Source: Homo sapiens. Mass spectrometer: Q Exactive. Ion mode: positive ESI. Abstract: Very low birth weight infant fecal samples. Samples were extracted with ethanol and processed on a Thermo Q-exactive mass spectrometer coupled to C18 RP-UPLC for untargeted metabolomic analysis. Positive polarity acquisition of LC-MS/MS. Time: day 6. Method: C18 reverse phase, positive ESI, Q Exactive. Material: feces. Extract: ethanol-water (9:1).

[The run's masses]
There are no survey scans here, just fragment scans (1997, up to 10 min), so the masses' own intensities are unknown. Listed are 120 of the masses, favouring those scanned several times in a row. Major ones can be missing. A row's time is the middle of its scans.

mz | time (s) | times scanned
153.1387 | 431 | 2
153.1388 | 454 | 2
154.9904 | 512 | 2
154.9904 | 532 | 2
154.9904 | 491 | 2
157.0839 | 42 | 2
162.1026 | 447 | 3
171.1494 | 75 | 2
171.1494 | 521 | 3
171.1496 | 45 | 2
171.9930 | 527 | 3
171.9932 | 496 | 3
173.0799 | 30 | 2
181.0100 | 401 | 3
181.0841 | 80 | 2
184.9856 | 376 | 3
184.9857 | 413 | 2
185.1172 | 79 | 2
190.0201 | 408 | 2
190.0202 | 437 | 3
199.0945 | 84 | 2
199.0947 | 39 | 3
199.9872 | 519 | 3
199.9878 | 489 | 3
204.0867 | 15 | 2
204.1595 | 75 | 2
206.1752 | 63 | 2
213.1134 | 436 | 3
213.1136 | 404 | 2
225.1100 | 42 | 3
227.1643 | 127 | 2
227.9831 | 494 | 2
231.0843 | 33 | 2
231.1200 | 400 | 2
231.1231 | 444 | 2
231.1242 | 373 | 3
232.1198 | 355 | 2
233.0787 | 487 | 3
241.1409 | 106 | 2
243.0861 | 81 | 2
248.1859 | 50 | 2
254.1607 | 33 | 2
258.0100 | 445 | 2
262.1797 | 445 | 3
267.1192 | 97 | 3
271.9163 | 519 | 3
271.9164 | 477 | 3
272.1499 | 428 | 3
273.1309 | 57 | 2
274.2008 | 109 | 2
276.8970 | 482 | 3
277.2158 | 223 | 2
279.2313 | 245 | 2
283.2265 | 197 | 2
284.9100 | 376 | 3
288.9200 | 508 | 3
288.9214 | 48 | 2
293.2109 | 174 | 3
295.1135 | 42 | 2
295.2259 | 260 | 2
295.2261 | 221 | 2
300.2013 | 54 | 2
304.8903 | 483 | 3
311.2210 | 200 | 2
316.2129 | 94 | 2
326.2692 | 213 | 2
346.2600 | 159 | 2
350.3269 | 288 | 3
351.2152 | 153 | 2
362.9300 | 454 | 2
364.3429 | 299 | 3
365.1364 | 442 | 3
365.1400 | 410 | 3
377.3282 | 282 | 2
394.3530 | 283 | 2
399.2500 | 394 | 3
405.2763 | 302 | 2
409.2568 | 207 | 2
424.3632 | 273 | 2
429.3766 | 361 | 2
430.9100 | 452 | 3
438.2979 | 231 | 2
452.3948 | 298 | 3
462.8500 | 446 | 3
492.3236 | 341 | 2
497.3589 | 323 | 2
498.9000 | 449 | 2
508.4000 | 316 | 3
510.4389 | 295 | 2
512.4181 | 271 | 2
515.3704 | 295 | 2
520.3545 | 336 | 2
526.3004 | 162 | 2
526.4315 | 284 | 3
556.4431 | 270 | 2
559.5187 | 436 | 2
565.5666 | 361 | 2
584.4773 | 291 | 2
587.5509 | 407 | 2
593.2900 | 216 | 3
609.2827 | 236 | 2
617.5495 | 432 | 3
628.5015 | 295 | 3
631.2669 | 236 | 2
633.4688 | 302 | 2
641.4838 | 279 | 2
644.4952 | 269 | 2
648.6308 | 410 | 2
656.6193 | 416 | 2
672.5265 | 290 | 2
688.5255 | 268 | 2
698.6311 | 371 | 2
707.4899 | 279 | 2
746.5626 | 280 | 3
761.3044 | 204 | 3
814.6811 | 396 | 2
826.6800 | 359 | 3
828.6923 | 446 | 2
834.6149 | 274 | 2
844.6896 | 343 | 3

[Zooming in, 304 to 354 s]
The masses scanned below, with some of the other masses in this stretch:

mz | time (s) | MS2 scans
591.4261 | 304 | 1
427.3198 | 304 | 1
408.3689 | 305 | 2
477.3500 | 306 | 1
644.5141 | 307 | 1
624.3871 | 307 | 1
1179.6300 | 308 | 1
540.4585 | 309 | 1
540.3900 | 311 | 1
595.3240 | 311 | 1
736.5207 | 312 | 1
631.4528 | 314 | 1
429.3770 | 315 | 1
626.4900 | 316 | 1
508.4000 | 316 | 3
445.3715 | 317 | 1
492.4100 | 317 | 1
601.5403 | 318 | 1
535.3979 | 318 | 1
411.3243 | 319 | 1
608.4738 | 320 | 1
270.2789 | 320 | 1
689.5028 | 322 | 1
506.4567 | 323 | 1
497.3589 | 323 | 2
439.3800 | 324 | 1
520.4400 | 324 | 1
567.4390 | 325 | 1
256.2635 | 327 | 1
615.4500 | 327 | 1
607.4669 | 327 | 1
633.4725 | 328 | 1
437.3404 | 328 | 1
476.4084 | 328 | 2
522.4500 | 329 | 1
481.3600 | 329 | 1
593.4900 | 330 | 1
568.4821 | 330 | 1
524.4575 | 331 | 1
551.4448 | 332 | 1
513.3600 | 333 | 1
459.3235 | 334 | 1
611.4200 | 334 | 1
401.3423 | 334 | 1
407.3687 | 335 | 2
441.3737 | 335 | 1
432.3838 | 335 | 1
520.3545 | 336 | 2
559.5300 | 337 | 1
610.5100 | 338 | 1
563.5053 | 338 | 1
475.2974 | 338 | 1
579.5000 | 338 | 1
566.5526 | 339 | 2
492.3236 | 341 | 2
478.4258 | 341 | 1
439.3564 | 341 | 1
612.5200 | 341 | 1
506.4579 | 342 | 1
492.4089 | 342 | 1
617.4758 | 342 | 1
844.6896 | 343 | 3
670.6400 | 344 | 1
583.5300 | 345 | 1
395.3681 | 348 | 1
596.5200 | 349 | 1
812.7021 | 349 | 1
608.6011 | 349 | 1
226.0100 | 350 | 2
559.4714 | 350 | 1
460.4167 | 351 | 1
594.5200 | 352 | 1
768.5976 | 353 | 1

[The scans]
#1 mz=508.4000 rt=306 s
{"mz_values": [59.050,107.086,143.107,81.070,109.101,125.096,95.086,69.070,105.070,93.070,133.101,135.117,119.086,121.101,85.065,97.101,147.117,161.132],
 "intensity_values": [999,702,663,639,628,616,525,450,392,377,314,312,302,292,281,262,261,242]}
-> Ion formula probably C30H54NO5+. Estimated probability 0.84.
Fragment ions:
161.132 C12H17+
147.117 C11H15+
143.107 C8H15O2+
135.117 C10H15+
133.101 C10H13+
125.096 C8H13O+
121.101 C9H13+
119.086 C9H11+
109.101 C8H13+
107.086 C8H11+
105.070 C8H9+
97.101 C7H13+
95.086 C7H11+
93.070 C7H9+
85.065 C5H9O+
81.070 C6H9+
69.070 C5H9+
59.050 C3H7O+

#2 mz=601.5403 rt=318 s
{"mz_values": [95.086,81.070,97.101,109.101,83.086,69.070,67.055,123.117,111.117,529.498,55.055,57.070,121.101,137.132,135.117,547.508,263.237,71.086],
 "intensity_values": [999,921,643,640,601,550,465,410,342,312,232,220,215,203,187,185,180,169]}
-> Likely formula C36H72O6 ([M+H]+, ion C36H73O6+). Estimated probability 0.98.
Fragment ions:
547.508 C36H67O3+ (3 H2O lost)
529.498 C36H65O2+
263.237 C18H31O+
137.132 C10H17+
135.117 C10H15+
123.117 C9H15+
121.101 C9H13+
111.117 C8H15+
109.101 C8H13+
97.101 C7H13+
95.086 C7H11+
83.086 C6H11+
81.070 C6H9+
71.086 C5H11+
69.070 C5H9+
67.055 C5H7+
57.070 C4H9+
55.055 C4H7+

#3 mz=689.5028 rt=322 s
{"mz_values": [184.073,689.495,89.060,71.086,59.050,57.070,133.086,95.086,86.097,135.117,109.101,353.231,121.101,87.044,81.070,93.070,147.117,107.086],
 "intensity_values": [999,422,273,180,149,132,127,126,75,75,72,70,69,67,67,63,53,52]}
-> Small ions: 147.117 C11H15+, 135.117 C10H15+, 121.101 C9H13+, 109.101 C8H13+, 107.086 C8H11+, 95.086 C7H11+, 93.070 C7H9+, 89.060 C4H9O2+, 87.044 C4H7O2+, 86.097 C5H12N+, 81.070 C6H9+, 71.086 C5H11+, 59.050 C3H7O+, 57.070 C4H9+. Commonly read as 89.060 (polyethylene glycol unit), though other structures fit. Formula: undetermined. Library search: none.

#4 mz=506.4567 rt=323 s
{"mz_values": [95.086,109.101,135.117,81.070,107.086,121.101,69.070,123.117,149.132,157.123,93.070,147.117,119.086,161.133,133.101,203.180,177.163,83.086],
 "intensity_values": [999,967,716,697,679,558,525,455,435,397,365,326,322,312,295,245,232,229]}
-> Likely formula C32H56O3 ([M+NH4]+, ion C32H60NO3+). Estimated probability 0.96.
Fragment ions:
203.180 C15H23+
177.163 C13H21+
161.133 C12H17+
157.123 C9H17O2+
149.132 C11H17+
147.117 C11H15+
135.117 C10H15+
133.101 C10H13+
123.117 C9H15+
121.101 C9H13+
119.086 C9H11+
109.101 C8H13+
107.086 C8H11+
95.086 C7H11+
93.070 C7H9+
83.086 C6H11+
81.070 C6H9+
69.070 C5H9+

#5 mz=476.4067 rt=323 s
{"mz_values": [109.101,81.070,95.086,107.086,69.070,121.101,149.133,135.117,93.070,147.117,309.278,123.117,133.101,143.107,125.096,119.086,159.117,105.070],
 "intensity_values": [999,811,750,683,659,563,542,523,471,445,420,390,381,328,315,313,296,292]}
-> Likely formula C30H50O3 ([M+NH4]+, ion C30H54NO3+). Estimated probability 0.94. Likely class: Prenol lipids.
Fragment ions:
309.278 C20H37O2+
159.117 C12H15+
149.133 C11H17+
147.117 C11H15+
143.107 C8H15O2+
135.117 C10H15+
133.101 C10H13+
125.096 C8H13O+
123.117 C9H15+
121.101 C9H13+
119.086 C9H11+
109.101 C8H13+
107.086 C8H11+
105.070 C8H9+
95.086 C7H11+
93.070 C7H9+
81.070 C6H9+
69.070 C5H9+

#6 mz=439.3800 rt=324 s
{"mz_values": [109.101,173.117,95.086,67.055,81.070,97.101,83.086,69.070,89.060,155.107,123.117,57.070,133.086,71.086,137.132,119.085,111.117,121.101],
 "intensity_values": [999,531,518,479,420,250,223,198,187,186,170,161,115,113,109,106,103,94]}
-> Small ions: 137.132 C10H17+, 123.117 C9H15+, 121.101 C9H13+, 119.085 C9H11+, 111.117 C8H15+, 109.101 C8H13+, 97.101 C7H13+, 95.086 C7H11+, 89.060 C4H9O2+, 83.086 C6H11+, 81.070 C6H9+, 71.086 C5H11+, 69.070 C5H9+, 67.055 C5H7+, 57.070 C4H9+. Commonly read as 89.060 (polyethylene glycol unit), though other structures fit. Formula: undetermined. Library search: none. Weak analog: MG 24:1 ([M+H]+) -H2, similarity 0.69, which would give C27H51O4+.

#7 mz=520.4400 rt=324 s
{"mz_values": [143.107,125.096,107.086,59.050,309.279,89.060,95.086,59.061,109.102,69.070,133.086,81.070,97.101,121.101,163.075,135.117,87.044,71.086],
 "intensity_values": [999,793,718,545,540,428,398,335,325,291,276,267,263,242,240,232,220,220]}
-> Likely formula C32H54O4 ([M+NH4]+, ion C32H58NO4+). Estimated probability 0.91.
Fragment ions:
309.279 C20H37O2+
163.075 C10H11O2+
143.107 C8H15O2+
135.117 C10H15+
125.096 C8H13O+
121.101 C9H13+
109.102 C8H13+
107.086 C8H11+
97.101 C7H13+
95.086 C7H11+
87.044 C4H7O2+
81.070 C6H9+
71.086 C5H11+
69.070 C5H9+
59.050 C3H7O+

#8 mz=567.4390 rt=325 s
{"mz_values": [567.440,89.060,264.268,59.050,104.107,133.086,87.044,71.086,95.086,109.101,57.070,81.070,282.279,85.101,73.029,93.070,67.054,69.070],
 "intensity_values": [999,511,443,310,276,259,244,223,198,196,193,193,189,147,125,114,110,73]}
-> Small ions: 109.101 C8H13+, 104.107 C5H14NO+, 95.086 C7H11+, 93.070 C7H9+, 89.060 C4H9O2+, 87.044 C4H7O2+, 85.101 C6H13+, 81.070 C6H9+, 73.029 C3H5O2+, 71.086 C5H11+, 69.070 C5H9+, 67.054 C5H7+, 59.050 C3H7O+, 57.070 C4H9+. Commonly read as 104.107 (choline), 89.060 (polyethylene glycol unit), though other structures fit. Formula: undetermined. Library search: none.

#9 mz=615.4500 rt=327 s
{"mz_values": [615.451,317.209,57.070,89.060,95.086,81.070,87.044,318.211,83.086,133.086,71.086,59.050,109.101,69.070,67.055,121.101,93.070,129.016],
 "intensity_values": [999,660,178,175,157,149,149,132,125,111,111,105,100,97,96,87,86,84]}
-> Small ions: 121.101 C9H13+, 109.101 C8H13+, 95.086 C7H11+, 93.070 C7H9+, 89.060 C4H9O2+, 87.044 C4H7O2+, 83.086 C6H11+, 81.070 C6H9+, 71.086 C5H11+, 69.070 C5H9+, 67.055 C5H7+, 59.050 C3H7O+, 57.070 C4H9+. Commonly read as 89.060 (polyethylene glycol unit), though other structures fit. Formula: undetermined. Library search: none.

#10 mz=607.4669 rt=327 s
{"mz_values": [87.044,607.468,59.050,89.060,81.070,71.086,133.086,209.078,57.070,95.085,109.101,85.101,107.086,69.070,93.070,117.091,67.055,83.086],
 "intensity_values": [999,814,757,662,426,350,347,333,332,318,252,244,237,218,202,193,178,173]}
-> Small ions: 109.101 C8H13+, 107.086 C8H11+, 95.085 C7H11+, 93.070 C7H9+, 89.060 C4H9O2+, 87.044 C4H7O2+, 85.101 C6H13+, 83.086 C6H11+, 81.070 C6H9+, 71.086 C5H11+, 69.070 C5H9+, 67.055 C5H7+, 59.050 C3H7O+, 57.070 C4H9+. Commonly read as 89.060 (polyethylene glycol unit), though other structures fit. Formula: undetermined. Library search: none.

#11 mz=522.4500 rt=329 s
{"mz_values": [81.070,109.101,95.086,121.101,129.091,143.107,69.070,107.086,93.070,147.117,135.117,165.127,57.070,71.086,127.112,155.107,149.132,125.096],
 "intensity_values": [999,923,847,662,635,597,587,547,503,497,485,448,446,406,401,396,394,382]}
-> Ranked ion formulas (unconfirmed): C32H60NO4+ 0.75. If C32H60NO4+: fragment formulas: 165.127 C11H17O+, 155.107 C9H15O2+, 149.132 C11H17+, 147.117 C11H15+, 143.107 C8H15O2+, 135.117 C10H15+, 129.091 C7H13O2+, 127.112 C8H15O+, 125.096 C8H13O+, 121.101 C9H13+, 109.101 C8H13+, 107.086 C8H11+, 95.086 C7H11+, 93.070 C7H9+, 81.070 C6H9+, 71.086 C5H11+, 69.070 C5H9+, 57.070 C4H9+. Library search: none.

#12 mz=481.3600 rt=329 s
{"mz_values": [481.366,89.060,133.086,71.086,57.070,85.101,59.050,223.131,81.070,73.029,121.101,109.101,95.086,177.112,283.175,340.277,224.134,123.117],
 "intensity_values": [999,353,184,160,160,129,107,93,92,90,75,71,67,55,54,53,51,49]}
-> Elutes with scan 5, and the two masses fit one molecule, C30H50O3, as [M+NH4]+ there and [M+Na]+ here. Without that clue: Small ions: 123.117 C9H15+, 121.101 C9H13+, 109.101 C8H13+, 95.086 C7H11+, 89.060 C4H9O2+, 85.101 C6H13+, 81.070 C6H9+, 73.029 C3H5O2+, 71.086 C5H11+, 59.050 C3H7O+, 57.070 C4H9+. Commonly read as 89.060 (polyethylene glycol unit), though other structures fit. Formula: undetermined. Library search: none.

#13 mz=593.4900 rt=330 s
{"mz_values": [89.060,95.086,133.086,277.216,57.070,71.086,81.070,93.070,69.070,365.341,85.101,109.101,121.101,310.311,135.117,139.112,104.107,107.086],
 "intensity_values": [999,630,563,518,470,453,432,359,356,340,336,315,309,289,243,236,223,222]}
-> Small ions: 135.117 C10H15+, 121.101 C9H13+, 109.101 C8H13+, 107.086 C8H11+, 104.107 C5H14NO+, 95.086 C7H11+, 93.070 C7H9+, 89.060 C4H9O2+, 85.101 C6H13+, 81.070 C6H9+, 71.086 C5H11+, 69.070 C5H9+, 57.070 C4H9+. Commonly read as 104.107 (choline), 89.060 (polyethylene glycol unit), though other structures fit. Formula: undetermined. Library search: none.

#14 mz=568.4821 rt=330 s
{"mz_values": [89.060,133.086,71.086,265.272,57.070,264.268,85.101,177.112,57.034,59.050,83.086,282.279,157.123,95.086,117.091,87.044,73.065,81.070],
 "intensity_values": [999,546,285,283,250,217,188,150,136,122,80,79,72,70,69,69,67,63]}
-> Composition C30H66NO8+; not identified further. Estimated probability 0.97.
Fragment ions:
282.279 C18H36NO+
264.268 C18H34N+
157.123 C9H17O2+
117.091 C6H13O2+
95.086 C7H11+
87.044 C4H7O2+
85.101 C6H13+
83.086 C6H11+
81.070 C6H9+
73.065 C4H9O+
71.086 C5H11+
59.050 C3H7O+
57.070 C4H9+
57.034 C3H5O+

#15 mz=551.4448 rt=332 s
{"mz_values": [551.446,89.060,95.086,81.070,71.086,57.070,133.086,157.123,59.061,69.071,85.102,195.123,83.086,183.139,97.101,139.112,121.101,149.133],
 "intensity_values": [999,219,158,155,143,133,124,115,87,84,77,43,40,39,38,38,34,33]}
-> Small ions: 157.123 C9H17O2+, 149.133 C11H17+, 121.101 C9H13+, 97.101 C7H13+, 95.086 C7H11+, 89.060 C4H9O2+, 85.102 C6H13+, 83.086 C6H11+, 81.070 C6H9+, 71.086 C5H11+, 69.071 C5H9+, 59.061 C2H7N2+, 57.070 C4H9+. Commonly read as 89.060 (polyethylene glycol unit), though other structures fit. Formula: undetermined. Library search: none.

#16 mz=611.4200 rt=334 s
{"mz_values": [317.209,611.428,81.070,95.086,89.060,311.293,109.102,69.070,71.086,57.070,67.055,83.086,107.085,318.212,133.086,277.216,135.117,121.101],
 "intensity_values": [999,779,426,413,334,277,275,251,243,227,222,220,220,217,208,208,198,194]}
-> Small ions: 135.117 C10H15+, 121.101 C9H13+, 109.102 C8H13+, 107.085 C8H11+, 95.086 C7H11+, 89.060 C4H9O2+, 83.086 C6H11+, 81.070 C6H9+, 71.086 C5H11+, 69.070 C5H9+, 67.055 C5H7+, 57.070 C4H9+. Commonly read as 89.060 (polyethylene glycol unit), though other structures fit. Formula: undetermined. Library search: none.

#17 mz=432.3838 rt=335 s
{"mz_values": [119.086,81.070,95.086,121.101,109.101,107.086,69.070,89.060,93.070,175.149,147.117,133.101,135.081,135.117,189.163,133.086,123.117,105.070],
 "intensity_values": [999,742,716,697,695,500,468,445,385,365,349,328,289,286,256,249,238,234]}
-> Composition C28H50NO2+; not identified further. Estimated probability 0.93.
Fragment ions:
189.163 C14H21+
175.149 C13H19+
147.117 C11H15+
135.117 C10H15+
135.081 C9H11O+
133.101 C10H13+
123.117 C9H15+
121.101 C9H13+
119.086 C9H11+
109.101 C8H13+
107.086 C8H11+
105.070 C8H9+
95.086 C7H11+
93.070 C7H9+
81.070 C6H9+
69.070 C5H9+

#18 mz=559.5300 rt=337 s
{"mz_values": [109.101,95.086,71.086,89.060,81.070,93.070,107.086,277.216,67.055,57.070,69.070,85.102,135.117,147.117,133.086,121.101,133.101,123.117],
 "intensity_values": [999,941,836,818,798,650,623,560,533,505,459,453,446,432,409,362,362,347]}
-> Small ions: 147.117 C11H15+, 135.117 C10H15+, 133.101 C10H13+, 123.117 C9H15+, 121.101 C9H13+, 109.101 C8H13+, 107.086 C8H11+, 95.086 C7H11+, 93.070 C7H9+, 89.060 C4H9O2+, 85.102 C6H13+, 81.070 C6H9+, 71.086 C5H11+, 69.070 C5H9+, 67.055 C5H7+, 57.070 C4H9+. Commonly read as 89.060 (polyethylene glycol unit), though other structures fit. Formula: undetermined. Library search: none.

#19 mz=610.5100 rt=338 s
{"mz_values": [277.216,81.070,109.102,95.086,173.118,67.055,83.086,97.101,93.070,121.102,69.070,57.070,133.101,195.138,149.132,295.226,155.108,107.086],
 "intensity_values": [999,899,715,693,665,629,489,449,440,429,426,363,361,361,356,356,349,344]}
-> Composition C36H68NO6+; not identified further. Estimated probability 0.97.
Fragment ions:
295.226 C18H31O3+
277.216 C18H29O2+
195.138 C12H19O2+
173.118 C9H17O3+
155.108 C9H15O2+
149.132 C11H17+
133.101 C10H13+
121.102 C9H13+
109.102 C8H13+
107.086 C8H11+
97.101 C7H13+
95.086 C7H11+
93.070 C7H9+
83.086 C6H11+
81.070 C6H9+
69.070 C5H9+
67.055 C5H7+
57.070 C4H9+

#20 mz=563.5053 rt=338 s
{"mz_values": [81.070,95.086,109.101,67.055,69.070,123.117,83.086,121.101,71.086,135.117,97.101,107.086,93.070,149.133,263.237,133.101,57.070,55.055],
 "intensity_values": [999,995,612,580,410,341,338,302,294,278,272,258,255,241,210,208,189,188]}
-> Ion formula probably C36H67O4+. Estimated probability 0.55.
Fragment ions:
263.237 C18H31O+
149.133 C11H17+
135.117 C10H15+
133.101 C10H13+
123.117 C9H15+
121.101 C9H13+
109.101 C8H13+
107.086 C8H11+
97.101 C7H13+
95.086 C7H11+
93.070 C7H9+
83.086 C6H11+
81.070 C6H9+
71.086 C5H11+
69.070 C5H9+
67.055 C5H7+
57.070 C4H9+
55.055 C4H7+

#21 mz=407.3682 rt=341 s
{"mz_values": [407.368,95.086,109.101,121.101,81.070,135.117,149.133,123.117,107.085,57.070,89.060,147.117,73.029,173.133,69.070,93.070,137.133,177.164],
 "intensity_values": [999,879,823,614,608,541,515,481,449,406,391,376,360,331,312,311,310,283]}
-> Composition C30H47+; not identified further. Estimated probability 0.97.
Fragment ions:
407.368 C30H47+ precursor
177.164 C13H21+
173.133 C13H17+
149.133 C11H17+
147.117 C11H15+
137.133 C10H17+
135.117 C10H15+
123.117 C9H15+
121.101 C9H13+
109.101 C8H13+
107.085 C8H11+
95.086 C7H11+
93.070 C7H9+
81.070 C6H9+
69.070 C5H9+
57.070 C4H9+

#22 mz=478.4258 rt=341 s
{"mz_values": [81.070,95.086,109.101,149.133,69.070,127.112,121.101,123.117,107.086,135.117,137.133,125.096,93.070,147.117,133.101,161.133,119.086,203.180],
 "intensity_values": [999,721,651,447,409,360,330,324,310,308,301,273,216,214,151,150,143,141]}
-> Likely formula C30H52O3 ([M+NH4]+, ion C30H56NO3+). Estimated probability 0.96. Likely class: Prenol lipids.
Fragment ions:
203.180 C15H23+
161.133 C12H17+
149.133 C11H17+
147.117 C11H15+
137.133 C10H17+
135.117 C10H15+
133.101 C10H13+
127.112 C8H15O+
125.096 C8H13O+
123.117 C9H15+
121.101 C9H13+
119.086 C9H11+
109.101 C8H13+
107.086 C8H11+
95.086 C7H11+
93.070 C7H9+
81.070 C6H9+
69.070 C5H9+
Candidates for C30H52O3 [M+NH4]+, with the chance of each:
17% Protopanaxadiol, CC(C)=CCCC(C)(O)C1CCC2(C)C1C(O)CC1C3(C)CCC(O)C(C)(C)C3CCC12C
6% Cycloartane-3,24,25-triol, CC(CCC(O)C(C)(C)O)C1CCC2(C)C3CCC4C(C)(C)C(O)CCC45CC35CCC12C
4% CC(=CCCC=C(C)CCC1C2(C)CCC(O2)C1(C)C)CCC=C(C)CCC(O)C(C)(C)O
4% Panaxadiol, CC1(C)CCCC(C)(C2CCC3(C)C2C(O)CC2C4(C)CCC(O)C(C)(C)C4CCC23C)O1
69% something else

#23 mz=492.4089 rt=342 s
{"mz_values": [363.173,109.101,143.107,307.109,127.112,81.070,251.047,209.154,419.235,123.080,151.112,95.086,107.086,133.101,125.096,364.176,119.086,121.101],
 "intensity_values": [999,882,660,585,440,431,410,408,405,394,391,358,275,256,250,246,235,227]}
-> Likely formula C30H50O4 ([M+NH4]+, ion C30H54NO4+). Estimated probability 0.83.
Fragment ions:
209.154 C13H21O2+
151.112 C10H15O+
143.107 C8H15O2+
133.101 C10H13+
127.112 C8H15O+
125.096 C8H13O+
123.080 C8H11O+
121.101 C9H13+
119.086 C9H11+
109.101 C8H13+
107.086 C8H11+
95.086 C7H11+
81.070 C6H9+

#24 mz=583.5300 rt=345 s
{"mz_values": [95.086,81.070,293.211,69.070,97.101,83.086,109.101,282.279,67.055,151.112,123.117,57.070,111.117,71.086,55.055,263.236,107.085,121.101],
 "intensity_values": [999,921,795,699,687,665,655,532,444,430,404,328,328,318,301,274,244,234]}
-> Ion formula probably C36H71O5+. Estimated probability 0.55.
Fragment ions:
293.211 C18H29O3+
263.236 C18H31O+
151.112 C10H15O+
123.117 C9H15+
121.101 C9H13+
111.117 C8H15+
109.101 C8H13+
107.085 C8H11+
97.101 C7H13+
95.086 C7H11+
83.086 C6H11+
81.070 C6H9+
71.086 C5H11+
69.070 C5H9+
67.055 C5H7+
57.070 C4H9+
55.055 C4H7+

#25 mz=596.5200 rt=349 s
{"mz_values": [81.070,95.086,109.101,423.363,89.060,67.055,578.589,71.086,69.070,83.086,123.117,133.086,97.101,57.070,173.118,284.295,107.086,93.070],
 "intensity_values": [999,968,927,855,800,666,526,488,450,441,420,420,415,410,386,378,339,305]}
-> Small ions: 123.117 C9H15+, 109.101 C8H13+, 107.086 C8H11+, 97.101 C7H13+, 95.086 C7H11+, 93.070 C7H9+, 89.060 C4H9O2+, 83.086 C6H11+, 81.070 C6H9+, 71.086 C5H11+, 69.070 C5H9+, 67.055 C5H7+, 57.070 C4H9+. Commonly read as 89.060 (polyethylene glycol unit), though other structures fit. Formula: undetermined. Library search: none.

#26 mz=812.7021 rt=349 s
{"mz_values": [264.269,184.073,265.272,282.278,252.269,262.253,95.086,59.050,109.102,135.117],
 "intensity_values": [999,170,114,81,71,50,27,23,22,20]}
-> Level 3: HexCer 18:1;O2/24:0 | C48H93NO8 | [M+H]+.
Fragment ions:
282.278 C18H36NO+
264.269 C18H34N+
262.253 C18H32N+
252.269 C17H34N+

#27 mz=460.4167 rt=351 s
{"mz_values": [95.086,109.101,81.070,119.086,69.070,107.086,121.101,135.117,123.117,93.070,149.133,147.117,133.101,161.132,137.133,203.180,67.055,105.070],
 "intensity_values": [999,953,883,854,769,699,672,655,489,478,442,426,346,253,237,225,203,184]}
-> Likely formula C30H50O2 ([M+NH4]+, ion C30H54NO2+). Estimated probability 0.95. Likely class: Prenol lipids.
Fragment ions:
203.180 C15H23+
161.132 C12H17+
149.133 C11H17+
147.117 C11H15+
137.133 C10H17+
135.117 C10H15+
133.101 C10H13+
123.117 C9H15+
121.101 C9H13+
119.086 C9H11+
109.101 C8H13+
107.086 C8H11+
105.070 C8H9+
95.086 C7H11+
93.070 C7H9+
81.070 C6H9+
69.070 C5H9+
67.055 C5H7+
Candidates for C30H50O2 [M+NH4]+, with the chance of each:
20% diepoxysqualene, CC(=CCCC=C(C)CCC=C(C)CCC1OC1(C)C)CCC=C(C)CCC1OC1(C)C
3% CC(=CCCC=C(C)CCC1OC1(C)C)CCC=C(C)CCC=C(C)CCC1OC1(C)C
77% something else

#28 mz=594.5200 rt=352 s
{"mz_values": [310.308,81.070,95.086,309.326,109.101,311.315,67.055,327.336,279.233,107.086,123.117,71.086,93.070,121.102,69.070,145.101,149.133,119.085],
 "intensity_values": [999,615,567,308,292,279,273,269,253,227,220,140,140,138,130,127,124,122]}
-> Small ions: 149.133 C11H17+, 145.101 C11H13+, 123.117 C9H15+, 121.102 C9H13+, 119.085 C9H11+, 109.101 C8H13+, 107.086 C8H11+, 95.086 C7H11+, 93.070 C7H9+, 81.070 C6H9+, 71.086 C5H11+, 69.070 C5H9+, 67.055 C5H7+. Ranked ion formulas (unconfirmed): C35H68N3O4+ 0.08. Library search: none.

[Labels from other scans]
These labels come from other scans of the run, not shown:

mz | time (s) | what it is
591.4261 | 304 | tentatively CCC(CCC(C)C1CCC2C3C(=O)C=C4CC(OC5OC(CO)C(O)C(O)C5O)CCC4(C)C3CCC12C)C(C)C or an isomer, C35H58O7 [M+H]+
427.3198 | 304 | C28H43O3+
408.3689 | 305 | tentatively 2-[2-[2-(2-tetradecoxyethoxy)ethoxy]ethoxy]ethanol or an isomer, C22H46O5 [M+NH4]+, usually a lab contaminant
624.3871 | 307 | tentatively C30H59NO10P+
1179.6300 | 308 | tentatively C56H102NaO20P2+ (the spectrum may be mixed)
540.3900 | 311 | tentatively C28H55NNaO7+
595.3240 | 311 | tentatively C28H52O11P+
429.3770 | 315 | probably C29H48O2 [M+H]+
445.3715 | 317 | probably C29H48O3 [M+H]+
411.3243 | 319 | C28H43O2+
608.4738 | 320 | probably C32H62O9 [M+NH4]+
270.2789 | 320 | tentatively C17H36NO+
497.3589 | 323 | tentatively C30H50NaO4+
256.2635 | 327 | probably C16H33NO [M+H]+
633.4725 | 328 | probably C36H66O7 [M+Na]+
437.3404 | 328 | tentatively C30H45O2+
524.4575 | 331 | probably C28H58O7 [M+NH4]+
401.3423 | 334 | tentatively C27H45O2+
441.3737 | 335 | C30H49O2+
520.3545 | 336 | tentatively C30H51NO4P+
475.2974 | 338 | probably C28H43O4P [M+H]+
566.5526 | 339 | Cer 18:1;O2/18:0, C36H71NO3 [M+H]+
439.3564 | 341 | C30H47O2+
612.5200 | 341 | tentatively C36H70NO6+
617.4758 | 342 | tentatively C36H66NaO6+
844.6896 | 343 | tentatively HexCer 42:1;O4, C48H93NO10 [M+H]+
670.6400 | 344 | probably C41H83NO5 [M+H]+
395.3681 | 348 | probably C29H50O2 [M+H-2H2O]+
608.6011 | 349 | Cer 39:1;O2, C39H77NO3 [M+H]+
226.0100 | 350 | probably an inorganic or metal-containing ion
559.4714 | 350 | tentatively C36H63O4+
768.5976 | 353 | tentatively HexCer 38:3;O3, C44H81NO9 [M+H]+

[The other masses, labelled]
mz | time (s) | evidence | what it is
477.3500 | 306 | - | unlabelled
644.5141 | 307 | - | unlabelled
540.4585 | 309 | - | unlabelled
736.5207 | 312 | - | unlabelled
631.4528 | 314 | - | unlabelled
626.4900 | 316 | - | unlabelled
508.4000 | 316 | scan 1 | tentatively C30H54NO5+
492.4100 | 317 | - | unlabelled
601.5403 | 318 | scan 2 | probably C36H72O6 [M+H]+
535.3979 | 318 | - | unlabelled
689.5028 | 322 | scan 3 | unlabelled
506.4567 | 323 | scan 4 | probably C32H56O3 [M+NH4]+
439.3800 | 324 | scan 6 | unlabelled
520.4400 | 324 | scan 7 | probably C32H54O4 [M+NH4]+
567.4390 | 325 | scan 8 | unlabelled
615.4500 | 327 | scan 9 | unlabelled
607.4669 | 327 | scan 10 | unlabelled
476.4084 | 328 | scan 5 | probably C30H50O3 [M+NH4]+
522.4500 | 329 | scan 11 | unlabelled
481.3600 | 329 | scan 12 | unlabelled
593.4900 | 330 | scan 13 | unlabelled
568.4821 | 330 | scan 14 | C30H66NO8+
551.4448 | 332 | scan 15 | unlabelled
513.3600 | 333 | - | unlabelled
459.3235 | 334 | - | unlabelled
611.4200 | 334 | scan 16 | unlabelled
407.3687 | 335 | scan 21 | C30H47+
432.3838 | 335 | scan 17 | C28H50NO2+
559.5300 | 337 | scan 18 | unlabelled
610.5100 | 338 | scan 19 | C36H68NO6+
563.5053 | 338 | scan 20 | tentatively C36H67O4+
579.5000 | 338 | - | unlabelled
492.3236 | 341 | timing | probably [M+NH4]+ of the molecule that gives 475.2974 (C28H43O4P)
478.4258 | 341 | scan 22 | probably C30H52O3 [M+NH4]+
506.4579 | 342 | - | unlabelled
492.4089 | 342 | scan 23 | probably C30H50O4 [M+NH4]+
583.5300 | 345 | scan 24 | tentatively C36H71O5+
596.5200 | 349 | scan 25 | unlabelled
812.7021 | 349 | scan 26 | HexCer 18:1;O2/24:0, C48H93NO8 [M+H]+
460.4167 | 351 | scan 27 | probably C30H50O2 [M+NH4]+
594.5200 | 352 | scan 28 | unlabelled

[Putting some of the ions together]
- At 338 s, 2 masses probably come from one molecule, C28H43O4P: 475.2974 [M+H]+ and 492.3236 [M+NH4]+.